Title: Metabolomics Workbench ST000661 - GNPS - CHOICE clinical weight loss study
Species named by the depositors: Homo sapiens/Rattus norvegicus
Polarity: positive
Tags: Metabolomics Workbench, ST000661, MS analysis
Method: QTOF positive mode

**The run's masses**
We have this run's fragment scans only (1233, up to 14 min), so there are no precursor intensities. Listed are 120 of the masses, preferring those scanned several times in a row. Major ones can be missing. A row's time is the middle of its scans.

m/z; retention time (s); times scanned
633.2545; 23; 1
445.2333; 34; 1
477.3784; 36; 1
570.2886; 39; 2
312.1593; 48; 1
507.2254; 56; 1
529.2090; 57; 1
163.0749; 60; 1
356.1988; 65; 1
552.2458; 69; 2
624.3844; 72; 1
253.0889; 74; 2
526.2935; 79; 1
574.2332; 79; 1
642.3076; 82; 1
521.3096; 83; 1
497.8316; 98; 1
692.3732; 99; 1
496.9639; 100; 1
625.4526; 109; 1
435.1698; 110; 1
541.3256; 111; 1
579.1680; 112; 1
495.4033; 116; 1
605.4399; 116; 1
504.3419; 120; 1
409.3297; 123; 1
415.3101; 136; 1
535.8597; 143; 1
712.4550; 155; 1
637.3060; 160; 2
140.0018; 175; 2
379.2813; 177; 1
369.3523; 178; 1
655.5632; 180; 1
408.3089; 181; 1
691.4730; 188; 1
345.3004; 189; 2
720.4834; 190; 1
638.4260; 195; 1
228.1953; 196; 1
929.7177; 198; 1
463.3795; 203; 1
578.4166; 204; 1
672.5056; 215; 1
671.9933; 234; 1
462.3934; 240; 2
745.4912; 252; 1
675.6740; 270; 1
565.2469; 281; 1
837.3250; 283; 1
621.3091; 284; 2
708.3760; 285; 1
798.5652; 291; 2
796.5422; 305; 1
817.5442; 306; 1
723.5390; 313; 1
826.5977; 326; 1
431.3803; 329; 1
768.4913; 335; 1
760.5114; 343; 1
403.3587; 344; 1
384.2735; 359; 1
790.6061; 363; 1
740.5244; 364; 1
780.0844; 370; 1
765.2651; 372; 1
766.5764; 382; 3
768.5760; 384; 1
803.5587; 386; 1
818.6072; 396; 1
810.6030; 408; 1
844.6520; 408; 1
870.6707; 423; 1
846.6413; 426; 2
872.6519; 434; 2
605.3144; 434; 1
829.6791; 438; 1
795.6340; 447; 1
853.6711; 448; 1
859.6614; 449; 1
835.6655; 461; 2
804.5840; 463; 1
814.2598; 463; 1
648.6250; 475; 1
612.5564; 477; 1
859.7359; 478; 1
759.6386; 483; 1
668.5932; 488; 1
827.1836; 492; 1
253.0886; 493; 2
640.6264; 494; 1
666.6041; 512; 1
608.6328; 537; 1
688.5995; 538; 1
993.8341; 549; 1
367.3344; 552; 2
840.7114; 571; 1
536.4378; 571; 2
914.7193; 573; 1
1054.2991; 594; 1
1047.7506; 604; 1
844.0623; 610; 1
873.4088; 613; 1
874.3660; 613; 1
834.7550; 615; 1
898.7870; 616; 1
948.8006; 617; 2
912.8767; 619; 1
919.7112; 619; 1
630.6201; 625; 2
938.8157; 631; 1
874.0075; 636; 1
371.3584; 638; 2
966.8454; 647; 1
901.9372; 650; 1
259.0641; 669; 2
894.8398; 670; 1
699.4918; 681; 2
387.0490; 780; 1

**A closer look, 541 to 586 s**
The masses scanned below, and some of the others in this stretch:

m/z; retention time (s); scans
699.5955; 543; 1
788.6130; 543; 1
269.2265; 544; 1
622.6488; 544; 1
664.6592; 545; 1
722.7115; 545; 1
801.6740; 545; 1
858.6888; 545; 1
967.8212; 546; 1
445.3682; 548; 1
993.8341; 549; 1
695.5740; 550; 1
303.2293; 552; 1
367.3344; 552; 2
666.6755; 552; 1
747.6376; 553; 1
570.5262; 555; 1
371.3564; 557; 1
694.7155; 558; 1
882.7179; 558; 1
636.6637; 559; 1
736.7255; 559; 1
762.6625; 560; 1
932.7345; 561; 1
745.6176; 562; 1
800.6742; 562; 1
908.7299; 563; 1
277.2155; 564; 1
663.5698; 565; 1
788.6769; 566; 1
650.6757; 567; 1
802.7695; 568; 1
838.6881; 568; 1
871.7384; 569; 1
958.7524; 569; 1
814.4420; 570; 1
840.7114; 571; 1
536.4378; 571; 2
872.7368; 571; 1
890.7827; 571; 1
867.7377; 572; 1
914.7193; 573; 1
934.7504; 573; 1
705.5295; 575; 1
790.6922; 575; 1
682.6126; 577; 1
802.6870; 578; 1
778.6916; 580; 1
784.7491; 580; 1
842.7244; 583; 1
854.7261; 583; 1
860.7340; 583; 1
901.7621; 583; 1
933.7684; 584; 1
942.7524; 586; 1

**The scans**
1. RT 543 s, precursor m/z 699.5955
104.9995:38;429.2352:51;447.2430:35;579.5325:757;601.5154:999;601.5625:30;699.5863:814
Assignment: Likely inorganic or metal-containing ion. This scan alone may not settle the call. Confidence 0.74.

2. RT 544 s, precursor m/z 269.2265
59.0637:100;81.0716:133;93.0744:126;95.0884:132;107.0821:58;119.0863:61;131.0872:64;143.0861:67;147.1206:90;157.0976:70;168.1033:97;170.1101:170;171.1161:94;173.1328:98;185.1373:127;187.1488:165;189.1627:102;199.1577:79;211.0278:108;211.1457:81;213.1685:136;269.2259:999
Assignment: Best ion formula, uncertain: C20H29+.

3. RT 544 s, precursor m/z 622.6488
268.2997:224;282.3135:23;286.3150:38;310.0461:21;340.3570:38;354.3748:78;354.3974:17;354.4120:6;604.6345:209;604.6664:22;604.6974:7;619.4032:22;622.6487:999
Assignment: Likely formula C41H83NO2 ([M+H]+, ion C41H84NO2+). This scan alone may not settle the call. Confidence 0.91.
Possible structures for C41H83NO2 [M+H]+ (probability): CCCCCCCCCCCCCCCCCCCCCCC(=O)NC(C)C(O)CCCCCCCCCCCCCCC (in silico) (0.10); not listed (0.90)
Peak formulas, by exact mass: 268.2997 C18H38N+; 340.3570 C22H46NO+; 354.3748 C23H48NO+; 622.6487 C41H84NO2+ precursor

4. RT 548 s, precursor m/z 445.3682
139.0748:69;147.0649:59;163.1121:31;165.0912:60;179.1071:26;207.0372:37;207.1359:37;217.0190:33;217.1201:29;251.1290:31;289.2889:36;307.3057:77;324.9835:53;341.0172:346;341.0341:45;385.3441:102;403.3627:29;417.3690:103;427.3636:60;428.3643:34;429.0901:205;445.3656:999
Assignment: Likely siloxane background ion. Confidence 0.95.

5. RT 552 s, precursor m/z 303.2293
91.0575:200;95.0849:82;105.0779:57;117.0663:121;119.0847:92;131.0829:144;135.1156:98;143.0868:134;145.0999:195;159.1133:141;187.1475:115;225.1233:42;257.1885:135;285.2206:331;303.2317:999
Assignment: The ion is C18H32NaO2+. Confidence 0.92.
Peak formulas, by exact mass: 95.0849 C7H11+; 257.1885 C16H26NaO+ (C2H6O lost); 285.2206 C18H30NaO+ (H2O lost); 303.2317 C18H32NaO2+ precursor

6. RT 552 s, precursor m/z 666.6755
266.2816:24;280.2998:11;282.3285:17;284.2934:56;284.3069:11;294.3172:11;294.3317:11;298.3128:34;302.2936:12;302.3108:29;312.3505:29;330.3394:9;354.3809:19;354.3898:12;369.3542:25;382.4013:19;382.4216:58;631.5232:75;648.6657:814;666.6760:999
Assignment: Likely formula C43H87NO3 ([M+H]+, ion C43H88NO3+). This scan alone may not settle the call. Confidence 0.91.
Peak formulas, by exact mass: 298.3128 C19H40NO+; 648.6657 C43H86NO2+ (H2O lost); 666.6760 C43H88NO3+ precursor

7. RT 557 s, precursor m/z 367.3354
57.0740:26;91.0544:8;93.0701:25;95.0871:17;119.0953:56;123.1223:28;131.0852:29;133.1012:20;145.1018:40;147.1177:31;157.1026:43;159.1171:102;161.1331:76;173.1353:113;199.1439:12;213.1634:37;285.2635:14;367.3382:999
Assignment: The ion is C27H43+. Confidence 0.92. Likely class: Steroids and steroid derivatives.
Peak formulas, by exact mass: 91.0544 C7H7+; 93.0701 C7H9+; 131.0852 C10H11+; 133.1012 C10H13+; 145.1018 C11H13+; 147.1177 C11H15+; 157.1026 C12H13+; 159.1171 C12H15+; 161.1331 C12H17+; 213.1634 C16H21+; 367.3382 C27H43+ precursor

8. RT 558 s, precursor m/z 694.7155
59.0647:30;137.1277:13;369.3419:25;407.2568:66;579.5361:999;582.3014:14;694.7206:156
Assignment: Likely inorganic or metal-containing ion. Confidence 0.80.

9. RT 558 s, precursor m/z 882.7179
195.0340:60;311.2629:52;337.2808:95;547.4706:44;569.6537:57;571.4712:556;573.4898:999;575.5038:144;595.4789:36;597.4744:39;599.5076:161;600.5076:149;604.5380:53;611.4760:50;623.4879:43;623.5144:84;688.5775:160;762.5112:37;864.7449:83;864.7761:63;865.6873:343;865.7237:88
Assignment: Likely formula C55H92O7 ([M+NH4]+, ion C55H96NO7+). Confidence 0.72.
Peak formulas, by exact mass: 571.4712 C37H63O4+; 573.4898 C37H65O4+; 575.5038 C37H67O4+; 599.5076 C39H67O4+; 623.4879 C37H67O7+

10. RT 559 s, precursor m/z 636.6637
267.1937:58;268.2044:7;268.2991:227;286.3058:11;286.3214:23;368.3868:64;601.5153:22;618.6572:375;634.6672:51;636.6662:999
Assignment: The ion is C42H86NO2+. This scan alone may not settle the call.

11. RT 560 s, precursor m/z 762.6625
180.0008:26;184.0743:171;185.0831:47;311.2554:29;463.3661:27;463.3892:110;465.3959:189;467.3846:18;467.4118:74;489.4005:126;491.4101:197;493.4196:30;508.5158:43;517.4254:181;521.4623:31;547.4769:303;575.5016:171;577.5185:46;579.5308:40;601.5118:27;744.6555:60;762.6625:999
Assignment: Precursor ion composition C47H88NO6+; no structure assigned.
Peak formulas, by exact mass: 465.3959 C29H53O4+; 467.4118 C29H55O4+; 491.4101 C31H55O4+; 517.4254 C33H57O4+; 577.5185 C37H69O4+; 744.6555 C47H86NO5+ (H2O lost); 762.6625 C47H88NO6+ precursor

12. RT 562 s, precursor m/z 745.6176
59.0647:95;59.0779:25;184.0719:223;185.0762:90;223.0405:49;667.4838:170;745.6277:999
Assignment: Best ion formula, uncertain: C42H86N2O6P+. This scan alone may not settle the call.

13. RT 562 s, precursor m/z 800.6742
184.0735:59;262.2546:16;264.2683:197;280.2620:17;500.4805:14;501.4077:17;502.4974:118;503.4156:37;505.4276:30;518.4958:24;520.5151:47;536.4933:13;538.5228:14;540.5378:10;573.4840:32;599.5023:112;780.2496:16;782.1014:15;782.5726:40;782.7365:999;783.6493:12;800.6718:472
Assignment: Best ion formula, uncertain: C50H90NO6+. This scan alone may not settle the call.

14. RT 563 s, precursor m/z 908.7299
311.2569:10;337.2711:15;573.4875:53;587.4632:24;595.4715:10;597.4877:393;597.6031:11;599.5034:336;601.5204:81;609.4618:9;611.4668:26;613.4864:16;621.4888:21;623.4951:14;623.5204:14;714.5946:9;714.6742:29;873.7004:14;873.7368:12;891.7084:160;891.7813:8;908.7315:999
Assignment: Likely formula C57H94O7 ([M+NH4]+, ion C57H98NO7+). Confidence 0.97. Likely class: Glycerolipids.
Peak formulas, by exact mass: 573.4875 C37H65O4+; 597.4877 C39H65O4+; 599.5034 C39H67O4+; 601.5204 C39H69O4+; 611.4668 C39H63O5+; 613.4864 C39H65O5+; 621.4888 C41H65O4+; 891.7084 C57H95O7+ (NH3 lost); 908.7315 C57H98NO7+ precursor

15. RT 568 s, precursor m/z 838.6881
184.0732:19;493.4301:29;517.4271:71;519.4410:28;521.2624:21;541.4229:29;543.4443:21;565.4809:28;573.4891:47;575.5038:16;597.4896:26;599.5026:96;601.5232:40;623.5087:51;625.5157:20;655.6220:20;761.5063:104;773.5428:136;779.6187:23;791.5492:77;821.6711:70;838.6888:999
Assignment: Precursor ion composition C53H92NO6+; no structure assigned.
Peak formulas, by exact mass: 493.4301 C34H55NO+•; 517.4271 C33H57O4+; 519.4410 C33H59O4+; 543.4443 C35H59O4+; 573.4891 C37H65O4+; 575.5038 C37H67O4+; 597.4896 C39H65O4+; 599.5026 C39H67O4+; 623.5087 C41H67O4+; 655.6220 C48H79+; 779.6187 C50H83O6+ (C3H9N lost); 821.6711 C53H89O6+ (NH3 lost); 838.6888 C53H92NO6+ precursor

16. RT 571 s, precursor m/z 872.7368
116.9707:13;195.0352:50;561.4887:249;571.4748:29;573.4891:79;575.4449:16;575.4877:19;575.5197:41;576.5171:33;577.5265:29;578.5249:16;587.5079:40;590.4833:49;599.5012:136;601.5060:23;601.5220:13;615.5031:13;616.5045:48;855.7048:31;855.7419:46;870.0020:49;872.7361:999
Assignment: Best ion formula, uncertain: C55H99O7+. The selected precursor is its M+1 isotope peak.

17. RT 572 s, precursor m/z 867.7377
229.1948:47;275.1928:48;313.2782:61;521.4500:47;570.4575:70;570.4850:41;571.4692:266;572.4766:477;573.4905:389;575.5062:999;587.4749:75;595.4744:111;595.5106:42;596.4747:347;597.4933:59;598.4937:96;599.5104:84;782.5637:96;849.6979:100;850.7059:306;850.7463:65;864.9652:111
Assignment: Best ion formula, uncertain: C54H100NaO6+.
Peak formulas, by exact mass: 229.1948 C17H25+; 571.4692 C35H64NaO4+; 573.4905 C37H65O4+; 575.5062 C37H67O4+; 595.4744 C37H64NaO4+; 595.5106 C38H68NaO3+

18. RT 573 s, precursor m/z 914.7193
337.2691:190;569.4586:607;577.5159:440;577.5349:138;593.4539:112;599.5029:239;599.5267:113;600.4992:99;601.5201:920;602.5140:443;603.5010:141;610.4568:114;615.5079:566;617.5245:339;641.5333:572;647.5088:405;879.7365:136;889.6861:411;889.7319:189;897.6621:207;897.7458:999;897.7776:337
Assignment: Best ion formula, uncertain: C59H96NO6+. This scan alone may not settle the call.

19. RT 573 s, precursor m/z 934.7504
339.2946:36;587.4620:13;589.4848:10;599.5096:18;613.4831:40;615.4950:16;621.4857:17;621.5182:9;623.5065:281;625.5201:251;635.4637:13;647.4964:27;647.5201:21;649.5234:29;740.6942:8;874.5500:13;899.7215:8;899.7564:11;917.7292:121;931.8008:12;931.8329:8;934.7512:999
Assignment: Likely formula C59H96O7 ([M+NH4]+, ion C59H100NO7+). Confidence 0.88. Likely class: Glycerolipids.
Peak formulas, by exact mass: 339.2946 C24H37N+•; 613.4831 C39H65O5+; 623.5065 C41H67O4+; 625.5201 C41H69O4+; 649.5234 C43H69O4+; 917.7292 C59H97O7+ (NH3 lost); 934.7512 C59H100NO7+ precursor

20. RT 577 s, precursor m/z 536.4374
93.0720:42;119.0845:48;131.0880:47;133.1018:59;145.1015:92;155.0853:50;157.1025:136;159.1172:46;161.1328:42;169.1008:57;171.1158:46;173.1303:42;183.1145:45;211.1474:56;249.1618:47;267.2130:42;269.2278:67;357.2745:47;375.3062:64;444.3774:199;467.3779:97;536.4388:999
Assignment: Small ions: 161.1328 C12H17+, 159.1172 C12H15+, 157.1025 C12H13+, 155.0853 C12H11+, 145.1015 C11H13+, 133.1018 C10H13+.

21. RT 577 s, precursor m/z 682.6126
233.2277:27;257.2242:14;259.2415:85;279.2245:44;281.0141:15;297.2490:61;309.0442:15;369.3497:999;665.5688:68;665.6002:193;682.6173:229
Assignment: The ion is C45H80NO3+. This scan alone may not settle the call.

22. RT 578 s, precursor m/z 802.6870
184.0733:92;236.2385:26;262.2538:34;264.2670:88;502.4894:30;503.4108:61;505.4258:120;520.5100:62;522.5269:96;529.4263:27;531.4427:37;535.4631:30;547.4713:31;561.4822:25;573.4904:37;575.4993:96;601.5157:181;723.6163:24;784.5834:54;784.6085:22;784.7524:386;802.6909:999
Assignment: Best ion formula, uncertain: C50H90NO6+. The selected precursor is its M+2 isotope peak.

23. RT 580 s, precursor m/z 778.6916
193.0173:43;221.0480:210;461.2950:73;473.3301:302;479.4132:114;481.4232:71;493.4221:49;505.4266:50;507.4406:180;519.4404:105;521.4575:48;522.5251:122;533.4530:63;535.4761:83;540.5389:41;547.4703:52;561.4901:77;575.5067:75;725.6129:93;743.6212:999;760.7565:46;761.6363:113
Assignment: The ion is C48H92NO6+.

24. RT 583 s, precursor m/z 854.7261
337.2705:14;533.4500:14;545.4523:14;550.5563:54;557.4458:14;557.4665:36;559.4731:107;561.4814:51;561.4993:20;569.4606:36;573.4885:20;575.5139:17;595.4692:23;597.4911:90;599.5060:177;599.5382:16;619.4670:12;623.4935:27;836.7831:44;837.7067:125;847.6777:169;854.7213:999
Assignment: The ion is C54H96NO6+. Confidence 0.96. Likely class: Glycerolipids. This scan alone may not settle the call.
Peak formulas, by exact mass: 550.5563 C36H72NO2+; 559.4731 C36H63O4+; 569.4606 C37H61O4+; 573.4885 C37H65O4+; 597.4911 C39H65O4+; 599.5060 C39H67O4+; 623.4935 C40H65NO4+•; 854.7213 C54H96NO6+ precursor

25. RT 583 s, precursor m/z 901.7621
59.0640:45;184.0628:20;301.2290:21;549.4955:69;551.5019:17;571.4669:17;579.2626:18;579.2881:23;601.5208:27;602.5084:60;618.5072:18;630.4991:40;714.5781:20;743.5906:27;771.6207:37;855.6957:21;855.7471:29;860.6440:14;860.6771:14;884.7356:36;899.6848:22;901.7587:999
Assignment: The ion is C55H101N2O7+. Another ion of the same compound would help confirm this.

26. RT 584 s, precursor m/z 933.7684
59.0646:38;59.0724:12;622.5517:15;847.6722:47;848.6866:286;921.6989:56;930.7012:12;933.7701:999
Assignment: Best ion formula, uncertain: C59H101N2O6+. Another ion of the same compound would help confirm this.

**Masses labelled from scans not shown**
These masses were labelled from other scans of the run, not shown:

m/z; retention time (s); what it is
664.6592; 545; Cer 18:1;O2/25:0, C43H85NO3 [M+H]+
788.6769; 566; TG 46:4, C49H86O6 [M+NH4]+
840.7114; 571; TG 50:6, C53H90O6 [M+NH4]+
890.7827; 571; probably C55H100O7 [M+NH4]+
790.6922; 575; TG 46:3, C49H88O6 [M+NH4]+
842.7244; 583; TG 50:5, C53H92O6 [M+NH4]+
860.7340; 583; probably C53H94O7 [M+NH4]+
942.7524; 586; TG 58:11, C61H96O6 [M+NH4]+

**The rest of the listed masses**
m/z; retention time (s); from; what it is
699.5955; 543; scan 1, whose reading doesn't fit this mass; not assigned
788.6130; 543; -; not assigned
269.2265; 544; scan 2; tentatively C20H29+
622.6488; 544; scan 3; probably C41H83NO2 [M+H]+
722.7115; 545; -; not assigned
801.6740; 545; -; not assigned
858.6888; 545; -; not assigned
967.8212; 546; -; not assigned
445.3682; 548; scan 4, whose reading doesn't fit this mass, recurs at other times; not assigned (perhaps background, or a peak's tail)
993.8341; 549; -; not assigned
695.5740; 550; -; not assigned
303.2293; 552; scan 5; C18H32NaO2+
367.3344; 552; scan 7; C27H43+
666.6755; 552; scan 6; probably C43H87NO3 [M+H]+
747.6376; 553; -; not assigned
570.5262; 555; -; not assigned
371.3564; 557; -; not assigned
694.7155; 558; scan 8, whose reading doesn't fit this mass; not assigned
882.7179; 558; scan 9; probably C55H92O7 [M+NH4]+
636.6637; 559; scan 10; probably C42H86NO2+
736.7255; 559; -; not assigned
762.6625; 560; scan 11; C47H88NO6+
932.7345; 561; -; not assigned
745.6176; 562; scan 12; tentatively C42H86N2O6P+
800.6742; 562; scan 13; tentatively C50H90NO6+
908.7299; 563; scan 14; probably C57H94O7 [M+NH4]+
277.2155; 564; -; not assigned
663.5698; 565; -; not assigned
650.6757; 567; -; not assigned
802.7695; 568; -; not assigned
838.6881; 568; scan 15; C53H92NO6+
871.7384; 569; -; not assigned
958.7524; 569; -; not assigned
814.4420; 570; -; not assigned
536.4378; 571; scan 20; not assigned
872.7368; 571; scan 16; perhaps an isotope peak of C55H99O7+
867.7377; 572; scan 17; tentatively C54H100NaO6+
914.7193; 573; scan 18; tentatively C59H96NO6+
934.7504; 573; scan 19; probably C59H96O7 [M+NH4]+
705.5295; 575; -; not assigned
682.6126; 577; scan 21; probably C45H80NO3+
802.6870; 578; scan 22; perhaps an isotope peak of C50H90NO6+
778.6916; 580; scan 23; probably C48H92NO6+
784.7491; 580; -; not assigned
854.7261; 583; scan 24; probably C54H96NO6+
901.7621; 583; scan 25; probably C55H101N2O7+
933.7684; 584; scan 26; tentatively C59H101N2O6+